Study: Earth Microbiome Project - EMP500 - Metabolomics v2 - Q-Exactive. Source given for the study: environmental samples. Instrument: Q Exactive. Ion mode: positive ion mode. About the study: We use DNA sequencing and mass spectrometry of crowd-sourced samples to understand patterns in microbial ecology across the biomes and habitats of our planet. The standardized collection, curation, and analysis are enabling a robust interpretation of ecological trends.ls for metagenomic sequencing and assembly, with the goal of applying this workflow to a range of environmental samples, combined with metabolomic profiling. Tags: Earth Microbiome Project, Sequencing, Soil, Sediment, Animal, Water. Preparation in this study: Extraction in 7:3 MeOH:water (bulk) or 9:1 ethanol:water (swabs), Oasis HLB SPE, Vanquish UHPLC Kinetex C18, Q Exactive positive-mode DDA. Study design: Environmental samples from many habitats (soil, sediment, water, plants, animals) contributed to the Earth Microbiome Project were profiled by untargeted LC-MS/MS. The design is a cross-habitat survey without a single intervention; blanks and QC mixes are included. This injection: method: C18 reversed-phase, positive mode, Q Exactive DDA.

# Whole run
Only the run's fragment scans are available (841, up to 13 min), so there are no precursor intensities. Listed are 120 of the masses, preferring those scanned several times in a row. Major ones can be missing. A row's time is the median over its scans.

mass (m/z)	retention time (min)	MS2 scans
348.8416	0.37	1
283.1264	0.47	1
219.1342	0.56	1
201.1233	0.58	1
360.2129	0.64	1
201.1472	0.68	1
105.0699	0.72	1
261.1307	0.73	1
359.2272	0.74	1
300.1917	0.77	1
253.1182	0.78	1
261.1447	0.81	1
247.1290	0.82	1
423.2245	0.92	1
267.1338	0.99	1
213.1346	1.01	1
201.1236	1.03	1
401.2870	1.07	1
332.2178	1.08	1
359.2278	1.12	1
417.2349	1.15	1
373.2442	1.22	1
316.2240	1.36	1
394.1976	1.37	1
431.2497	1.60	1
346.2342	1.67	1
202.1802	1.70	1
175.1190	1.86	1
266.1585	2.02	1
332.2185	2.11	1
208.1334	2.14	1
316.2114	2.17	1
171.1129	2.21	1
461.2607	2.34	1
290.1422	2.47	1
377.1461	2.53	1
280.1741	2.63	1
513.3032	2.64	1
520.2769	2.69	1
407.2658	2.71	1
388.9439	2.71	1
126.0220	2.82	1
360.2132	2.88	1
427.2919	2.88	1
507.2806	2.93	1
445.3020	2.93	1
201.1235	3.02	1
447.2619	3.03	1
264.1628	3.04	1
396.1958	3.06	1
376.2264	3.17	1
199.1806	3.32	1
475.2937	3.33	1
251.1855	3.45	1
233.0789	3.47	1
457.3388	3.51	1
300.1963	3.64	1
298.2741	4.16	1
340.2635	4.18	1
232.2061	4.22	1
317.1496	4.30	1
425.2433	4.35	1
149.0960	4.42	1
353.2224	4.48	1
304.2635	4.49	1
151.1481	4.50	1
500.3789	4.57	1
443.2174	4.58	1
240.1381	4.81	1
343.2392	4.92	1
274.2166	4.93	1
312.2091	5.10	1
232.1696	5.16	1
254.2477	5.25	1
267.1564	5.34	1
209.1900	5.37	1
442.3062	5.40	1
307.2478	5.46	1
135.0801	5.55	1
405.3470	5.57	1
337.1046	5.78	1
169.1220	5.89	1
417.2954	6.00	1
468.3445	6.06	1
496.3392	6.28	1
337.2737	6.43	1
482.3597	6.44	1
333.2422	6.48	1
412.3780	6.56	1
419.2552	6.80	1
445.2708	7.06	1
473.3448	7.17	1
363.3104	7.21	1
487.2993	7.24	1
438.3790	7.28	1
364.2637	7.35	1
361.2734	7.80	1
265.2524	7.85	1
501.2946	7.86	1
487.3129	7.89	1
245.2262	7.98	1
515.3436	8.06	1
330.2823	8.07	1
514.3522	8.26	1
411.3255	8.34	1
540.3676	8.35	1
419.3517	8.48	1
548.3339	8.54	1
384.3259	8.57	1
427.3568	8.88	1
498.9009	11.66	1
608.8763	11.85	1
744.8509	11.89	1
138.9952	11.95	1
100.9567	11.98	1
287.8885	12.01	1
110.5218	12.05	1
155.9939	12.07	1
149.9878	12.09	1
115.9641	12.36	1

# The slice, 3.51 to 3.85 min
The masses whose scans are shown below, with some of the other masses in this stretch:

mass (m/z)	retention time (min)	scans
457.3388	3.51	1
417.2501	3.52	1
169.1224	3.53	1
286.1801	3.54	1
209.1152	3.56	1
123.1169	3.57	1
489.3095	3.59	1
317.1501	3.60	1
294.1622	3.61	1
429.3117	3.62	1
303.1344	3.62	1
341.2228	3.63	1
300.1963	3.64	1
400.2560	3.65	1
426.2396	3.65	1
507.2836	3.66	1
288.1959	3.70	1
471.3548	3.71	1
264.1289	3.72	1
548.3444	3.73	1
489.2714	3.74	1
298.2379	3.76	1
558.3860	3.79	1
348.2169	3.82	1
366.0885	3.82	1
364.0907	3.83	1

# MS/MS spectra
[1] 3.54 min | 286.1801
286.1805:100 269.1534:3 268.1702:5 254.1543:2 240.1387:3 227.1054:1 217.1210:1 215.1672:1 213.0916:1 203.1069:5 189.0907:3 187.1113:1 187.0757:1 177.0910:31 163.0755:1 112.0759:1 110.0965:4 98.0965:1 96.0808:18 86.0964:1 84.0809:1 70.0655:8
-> The ion is C18H24NO2+.
Assigned peaks: 70.0655: C4H8N+; 84.0809: C5H10N+; 96.0808: C6H10N+; 110.0965: C7H12N+; 177.0910: C11H13O2+; 189.0907: C12H13O2+ (C6H11N lost); 203.1069: C13H15O2+ (C5H9N lost); 213.0916: C14H13O2+ (C4H11N lost); 240.1387: C16H18NO+ (C2H6O lost); 254.1543: C17H20NO+ (CH4O lost); 268.1702: C18H22NO+ (H2O lost); 269.1534: C18H21O2+ (NH3 lost); 286.1805: precursor

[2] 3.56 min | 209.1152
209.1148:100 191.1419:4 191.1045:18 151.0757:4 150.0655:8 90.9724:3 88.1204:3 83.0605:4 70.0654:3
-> Neutral losses: H2O to 191.1045. By mass alone: 151.0757 C9H11O2+, 150.0655 C7H8N3O+, 70.0654 C4H8N+. Possible markers: 70.0654 (proline immonium). Ranked ion formulas (unconfirmed): C8H13N6O+ 0.48. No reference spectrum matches.

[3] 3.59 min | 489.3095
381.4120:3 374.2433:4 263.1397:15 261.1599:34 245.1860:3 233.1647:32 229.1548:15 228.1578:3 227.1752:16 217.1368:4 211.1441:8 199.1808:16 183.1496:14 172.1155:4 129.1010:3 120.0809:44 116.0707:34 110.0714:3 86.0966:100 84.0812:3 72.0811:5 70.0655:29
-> Ion C26H41N4O5+, likely [M+H]+ of C26H40N4O5; structure open. Class: Polypeptides.
Assigned peaks: 70.0655: C4H8N+; 72.0811: C4H10N+; 86.0966: C5H12N+; 116.0707: C5H10NO2+; 120.0809: C8H10N+; 183.1496: C10H19N2O+; 199.1808: C11H23N2O+; 211.1441: C11H19N2O2+; 227.1752: C12H23N2O2+; 229.1548: C11H21N2O3+; 233.1647: C14H21N2O+; 261.1599: C15H21N2O2+; 263.1397: C14H19N2O3+
Ranked candidates for C26H40N4O5 [M+H]+: 9% CCC(C)C(N)C(=O)NC(Cc1ccccc1)C(=O)NC(C(=O)N1CCCC1C(=O)O)C(C)CC (in silico); 3% CCC(C)C(N)C(=O)NC(Cc1ccccc1)C(=O)NC(CC(C)C)C(=O)N1CCCC1C(=O)O (in silico); 3% CCC(C)C(NC(=O)C(Cc1ccccc1)NC(=O)C(N)CC(C)C)C(=O)N1CCCC1C(=O)O (in silico); 85% other

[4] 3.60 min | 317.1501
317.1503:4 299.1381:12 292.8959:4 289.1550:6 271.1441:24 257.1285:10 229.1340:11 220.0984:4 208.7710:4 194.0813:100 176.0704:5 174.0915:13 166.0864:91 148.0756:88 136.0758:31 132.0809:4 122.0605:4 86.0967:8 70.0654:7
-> The ion is C17H21N2O4+.
Assigned peaks: 70.0654: C4H8N+; 86.0967: C5H12N+; 132.0809: C9H10N+; 136.0758: C8H10NO+; 148.0756: C9H10NO+; 166.0864: C9H12NO2+; 174.0915: C11H12NO+; 176.0704: C10H10NO2+; 194.0813: C10H12NO3+; 229.1340: C14H17N2O+ (C3H4O3 lost); 257.1285: C15H17N2O2+ (C2H4O2 lost); 271.1441: C16H19N2O2+ (CH2O2 lost); 289.1550: C16H21N2O3+ (CO lost); 299.1381: C17H19N2O3+ (H2O lost); 317.1503: precursor

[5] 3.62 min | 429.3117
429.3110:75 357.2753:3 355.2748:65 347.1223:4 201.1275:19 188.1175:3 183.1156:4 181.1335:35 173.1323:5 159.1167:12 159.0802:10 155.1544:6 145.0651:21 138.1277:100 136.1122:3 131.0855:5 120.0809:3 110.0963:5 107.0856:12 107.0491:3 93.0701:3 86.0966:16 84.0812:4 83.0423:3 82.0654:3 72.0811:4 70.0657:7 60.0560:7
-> The ion is C26H41N2O3+.
Assigned peaks: 70.0657: C4H8N+; 84.0812: C5H10N+; 86.0966: C5H12N+; 107.0856: C8H11+; 110.0963: C7H12N+; 131.0855: C10H11+; 138.1277: C9H16N+; 145.0651: C10H9O+; 155.1544: C9H19N2+; 159.0802: C11H11O+; 159.1167: C12H15+; 173.1323: C13H17+; 181.1335: C10H17N2O+; 201.1275: C14H17O+; 355.2748: C23H35N2O+ (C3H6O2 lost); 429.3110: precursor

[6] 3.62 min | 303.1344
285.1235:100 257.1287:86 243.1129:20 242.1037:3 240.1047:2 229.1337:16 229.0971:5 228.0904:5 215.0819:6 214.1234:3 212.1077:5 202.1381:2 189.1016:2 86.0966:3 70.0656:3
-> Ion C16H19N2O4+, likely [M+H]+ of C16H18N2O4; structure open.
Assigned peaks: 212.1077: C14H14NO+ (C2H5NO3 lost); 215.0819: C12H11N2O2+ (C4H8O2 lost); 229.0971: C13H13N2O2+ (C3H6O2 lost); 229.1337: C14H17N2O+ (C2H2O3 lost); 243.1129: C14H15N2O2+ (C2H4O2 lost); 257.1287: C15H17N2O2+ (CH2O2 lost); 285.1235: C16H17N2O3+ (H2O lost)
Ranked candidates for C16H18N2O4 [M+H]+: 38% C=CC1=C(C)C(=CC2=C(C)C(CCC(=O)O)C(=O)N2)NC1=O; 35% C=CC1=C(C)C(=O)NC1=CC1=C(C)C(CCC(=O)O)C(=O)N1; 27% other

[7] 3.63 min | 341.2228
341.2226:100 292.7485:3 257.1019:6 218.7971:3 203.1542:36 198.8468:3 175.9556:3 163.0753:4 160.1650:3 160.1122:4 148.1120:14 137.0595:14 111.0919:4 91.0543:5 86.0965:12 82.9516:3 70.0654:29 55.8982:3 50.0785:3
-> The ion is C21H29N2O2+. Another ion of the same compound would help confirm this.
Assigned peaks: 70.0654: C4H8N+; 86.0965: C5H12N+; 91.0543: C7H7+; 111.0919: C6H11N2+; 137.0595: C8H9O2+; 148.1120: C10H14N+; 160.1122: C11H14N+; 163.0753: C10H11O2+; 203.1542: C13H19N2+; 341.2226: precursor

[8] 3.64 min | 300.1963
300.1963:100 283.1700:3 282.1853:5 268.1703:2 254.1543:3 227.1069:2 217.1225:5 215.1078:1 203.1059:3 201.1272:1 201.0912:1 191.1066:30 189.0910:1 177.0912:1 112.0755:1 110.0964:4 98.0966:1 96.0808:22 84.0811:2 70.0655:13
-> The ion is C19H26NO2+.
Assigned peaks: 70.0655: C4H8N+; 84.0811: C5H10N+; 96.0808: C6H10N+; 110.0964: C7H12N+; 177.0912: C11H13O2+; 191.1066: C12H15O2+; 201.0912: C13H13O2+ (C6H13N lost); 201.1272: C14H17O+ (C5H9NO lost); 203.1059: C13H15O2+ (C6H11N lost); 217.1225: C14H17O2+ (C5H9N lost); 227.1069: C15H15O2+ (C4H11N lost); 254.1543: C17H20NO+ (C2H6O lost); 268.1703: C18H22NO+ (CH4O lost); 282.1853: C19H24NO+ (H2O lost); 283.1700: C19H23O2+ (NH3 lost); 300.1963: precursor

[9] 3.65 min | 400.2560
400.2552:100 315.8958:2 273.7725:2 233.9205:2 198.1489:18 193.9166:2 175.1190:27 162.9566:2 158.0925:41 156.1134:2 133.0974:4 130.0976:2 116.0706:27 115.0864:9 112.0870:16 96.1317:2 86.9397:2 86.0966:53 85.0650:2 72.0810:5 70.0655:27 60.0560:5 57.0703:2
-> Ion C18H34N5O5+, likely [M+H]+ of C18H33N5O5; structure open. Class: Carboxylic acids and derivatives.
Assigned peaks: 70.0655: C4H8N+; 72.0810: C4H10N+; 85.0650: C5H9O+; 86.0966: C5H12N+; 112.0870: C5H10N3+; 115.0864: C5H11N2O+; 116.0706: C5H10NO2+; 133.0974: C5H13N2O2+; 158.0925: C6H12N3O2+; 175.1190: C6H15N4O2+; 198.1489: C11H20NO2+; 400.2552: precursor

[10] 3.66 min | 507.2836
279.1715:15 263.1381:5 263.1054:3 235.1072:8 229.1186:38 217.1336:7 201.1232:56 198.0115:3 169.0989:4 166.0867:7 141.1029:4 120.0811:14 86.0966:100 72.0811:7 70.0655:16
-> Ion C25H39N4O7+, likely [M+H]+ of C25H38N4O7; structure open. Class: Polypeptides.
Assigned peaks: 70.0655: C4H8N+; 72.0811: C4H10N+; 86.0966: C5H12N+; 120.0811: C8H10N+; 166.0867: C9H12NO2+; 201.1232: C9H17N2O3+; 217.1336: C13H17N2O+; 229.1186: C10H17N2O4+; 235.1072: C12H15N2O3+; 263.1381: C14H19N2O3+; 279.1715: C15H23N2O3+

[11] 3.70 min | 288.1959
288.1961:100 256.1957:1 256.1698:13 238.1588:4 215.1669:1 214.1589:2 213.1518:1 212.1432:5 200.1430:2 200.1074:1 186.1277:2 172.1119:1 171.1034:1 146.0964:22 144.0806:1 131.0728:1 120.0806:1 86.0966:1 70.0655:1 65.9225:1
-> The ion is C18H26NO2+.
Assigned peaks: 144.0806: C10H10N+; 146.0964: C10H12N+; 172.1119: C12H14N+; 186.1277: C13H16N+; 200.1430: C14H18N+ (C4H8O2 lost); 212.1432: C15H18N+ (C3H8O2 lost); 214.1589: C15H20N+ (C3H6O2 lost); 238.1588: C17H20N+; 256.1698: C17H22NO+ (CH4O lost); 288.1961: precursor

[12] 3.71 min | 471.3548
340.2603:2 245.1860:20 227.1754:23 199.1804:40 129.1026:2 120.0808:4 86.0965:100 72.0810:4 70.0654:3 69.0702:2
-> The ion is C24H47N4O5+.
Assigned peaks: 86.0965: C5H12N+; 120.0808: C8H10N+; 199.1804: C11H23N2O+; 227.1754: C12H23N2O2+; 245.1860: C12H25N2O3+

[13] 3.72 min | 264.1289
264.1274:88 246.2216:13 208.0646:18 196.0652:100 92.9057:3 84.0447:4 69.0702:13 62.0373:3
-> Ion C12H18N5S+, likely [M+H]+ of C12H17N5S; structure open. Class: Imidazopyrimidines.
Assigned peaks: 69.0702: C5H9+; 196.0652: C7H10N5S+ (C5H8 lost); 208.0646: C8H10N5S+ (C4H8 lost); 264.1274: precursor
Ranked candidates for C12H17N5S [M+H]+: 50% CSc1nc(NCC=C(C)C)c2ncn(C)c2n1; 9% CSc1nc(NCC=C(C)C)c2c(ncn2C)n1; 3% CSc1nc(NCC=C(C)C)c2n[nH]c(C)c2n1; 38% other

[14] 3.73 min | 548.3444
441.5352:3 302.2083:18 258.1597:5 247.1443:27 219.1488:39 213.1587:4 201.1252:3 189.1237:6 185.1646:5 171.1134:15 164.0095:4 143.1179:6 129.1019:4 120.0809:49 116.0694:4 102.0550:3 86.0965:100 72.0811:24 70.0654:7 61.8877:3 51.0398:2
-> Ion C28H46N5O6+, likely [M+H]+ of C28H45N5O6; structure open.
Assigned peaks: 70.0654: C4H8N+; 72.0811: C4H10N+; 86.0965: C5H12N+; 120.0809: C8H10N+; 143.1179: C7H15N2O+; 171.1134: C8H15N2O2+; 185.1646: C10H21N2O+; 189.1237: C8H17N2O3+; 219.1488: C13H19N2O+; 247.1443: C14H19N2O2+; 258.1597: C15H20N3O+; 302.2083: C14H28N3O4+

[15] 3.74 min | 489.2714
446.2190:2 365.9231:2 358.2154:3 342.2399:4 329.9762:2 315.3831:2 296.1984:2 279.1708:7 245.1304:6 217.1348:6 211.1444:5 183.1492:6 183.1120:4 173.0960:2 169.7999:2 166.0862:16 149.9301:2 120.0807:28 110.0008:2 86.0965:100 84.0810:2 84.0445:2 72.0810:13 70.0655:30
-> Comes out with scan 10, and together they fit one molecule, C25H38N4O7, as [M+H]+ there and [M+H-H2O]+ here. The ion is then C25H37N4O6+.
Assigned peaks: 70.0655: C4H8N+; 72.0810: C4H10N+; 86.0965: C5H12N+; 120.0807: C8H10N+; 166.0862: C9H12NO2+; 183.1492: C10H19N2O+; 211.1444: C11H19N2O2+; 279.1708: C15H23N2O3+

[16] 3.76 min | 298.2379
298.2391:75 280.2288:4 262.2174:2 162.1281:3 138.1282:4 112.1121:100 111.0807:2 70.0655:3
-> Ion C17H32NO3+, likely [M+H]+ of C17H31NO3; structure open.
Assigned peaks: 112.1121: C7H14N+; 138.1282: C9H16N+; 298.2391: precursor

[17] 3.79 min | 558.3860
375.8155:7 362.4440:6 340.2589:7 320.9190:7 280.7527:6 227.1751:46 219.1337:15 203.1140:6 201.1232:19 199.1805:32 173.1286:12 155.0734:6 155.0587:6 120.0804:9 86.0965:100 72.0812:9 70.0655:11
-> [M+H]+ of C27H51N5O7; a weak lead is CCC(C)C(NC(=O)C(N)CC(C)C)C(=O)NC(CO)C(=O)NC(CC(C)C)C(=O)NC(CC(C)C)C(=O)O or something close to it.
Assigned peaks: 70.0655: C4H8N+; 72.0812: C4H10N+; 86.0965: C5H12N+; 120.0804: C8H10N+; 173.1286: C8H17N2O2+; 199.1805: C11H23N2O+; 201.1232: C9H17N2O3+; 203.1140: C7H15N4O3+; 219.1337: C9H19N2O4+; 227.1751: C12H23N2O2+; 340.2589: C18H34N3O3+

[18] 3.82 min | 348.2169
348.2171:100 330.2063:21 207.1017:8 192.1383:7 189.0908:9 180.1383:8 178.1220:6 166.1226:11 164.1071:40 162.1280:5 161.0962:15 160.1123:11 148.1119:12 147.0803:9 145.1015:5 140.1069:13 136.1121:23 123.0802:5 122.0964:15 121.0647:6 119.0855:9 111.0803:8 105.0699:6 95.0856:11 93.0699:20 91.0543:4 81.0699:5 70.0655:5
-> The ion is C20H30NO4+.
Assigned peaks: 70.0655: C4H8N+; 81.0699: C6H9+; 91.0543: C7H7+; 93.0699: C7H9+; 95.0856: C7H11+; 105.0699: C8H9+; 111.0803: C7H11O+; 119.0855: C9H11+; 121.0647: C8H9O+; 122.0964: C8H12N+; 123.0802: C8H11O+; 136.1121: C9H14N+; 140.1069: C8H14NO+; 145.1015: C11H13+; 147.0803: C10H11O+; 148.1119: C10H14N+; 160.1123: C11H14N+; 161.0962: C11H13O+; 162.1280: C11H16N+; 164.1071: C10H14NO+; 166.1226: C10H16NO+; 178.1220: C11H16NO+; 180.1383: C11H18NO+; 189.0908: C12H13O2+; 192.1383: C12H18NO+; 207.1017: C12H15O3+; 330.2063: C20H28NO3+ (H2O lost); 348.2171: precursor

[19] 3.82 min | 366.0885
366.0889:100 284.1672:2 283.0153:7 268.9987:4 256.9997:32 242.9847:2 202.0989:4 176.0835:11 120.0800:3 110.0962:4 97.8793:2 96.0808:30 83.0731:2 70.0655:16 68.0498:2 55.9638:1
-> Ranked ion formulas (unconfirmed): C20H17NO4P+ 0.82. Under C20H17NO4P+: peaks explained: 283.0153 C15H8O4P+, 120.0800 C8H10N+, 96.0808 C6H10N+, 70.0655 C4H8N+, 68.0498 C4H6N+. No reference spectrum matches.

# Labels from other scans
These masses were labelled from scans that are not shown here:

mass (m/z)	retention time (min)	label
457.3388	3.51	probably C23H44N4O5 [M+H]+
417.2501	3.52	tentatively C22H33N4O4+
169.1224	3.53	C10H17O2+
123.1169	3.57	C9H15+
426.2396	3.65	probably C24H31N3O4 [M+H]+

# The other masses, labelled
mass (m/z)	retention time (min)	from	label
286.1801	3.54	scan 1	C18H24NO2+
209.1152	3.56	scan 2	unknown
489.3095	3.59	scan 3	probably C26H40N4O5 [M+H]+
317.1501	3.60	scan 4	C17H21N2O4+
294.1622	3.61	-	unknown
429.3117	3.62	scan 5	C26H41N2O3+
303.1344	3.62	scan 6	probably C16H18N2O4 [M+H]+
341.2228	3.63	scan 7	probably C21H29N2O2+
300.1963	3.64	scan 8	C19H26NO2+
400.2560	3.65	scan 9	probably C18H33N5O5 [M+H]+
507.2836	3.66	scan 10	probably C25H38N4O7 [M+H]+
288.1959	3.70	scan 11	C18H26NO2+
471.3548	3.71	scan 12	C24H47N4O5+
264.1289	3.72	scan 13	probably C12H17N5S [M+H]+
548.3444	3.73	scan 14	probably C28H45N5O6 [M+H]+
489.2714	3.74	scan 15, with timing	probably [M+H-H2O]+ of the molecule that gives 507.2836 (C25H38N4O7)
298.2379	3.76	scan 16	probably C17H31NO3 [M+H]+
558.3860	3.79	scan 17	tentatively CCC(C)C(NC(=O)C(N)CC(C)C)C(=O)NC(CO)C(=O)NC(CC(C)C)C(=O)NC(CC(C)C)C(=O)O or an isomer, C27H51N5O7 [M+H]+
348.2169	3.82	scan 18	C20H30NO4+
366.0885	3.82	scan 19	unknown
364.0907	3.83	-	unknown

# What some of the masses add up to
- At 3.66 min, 2 masses probably come from one molecule, C25H38N4O7: 507.2836 [M+H]+ and 489.2714 [M+H-H2O]+.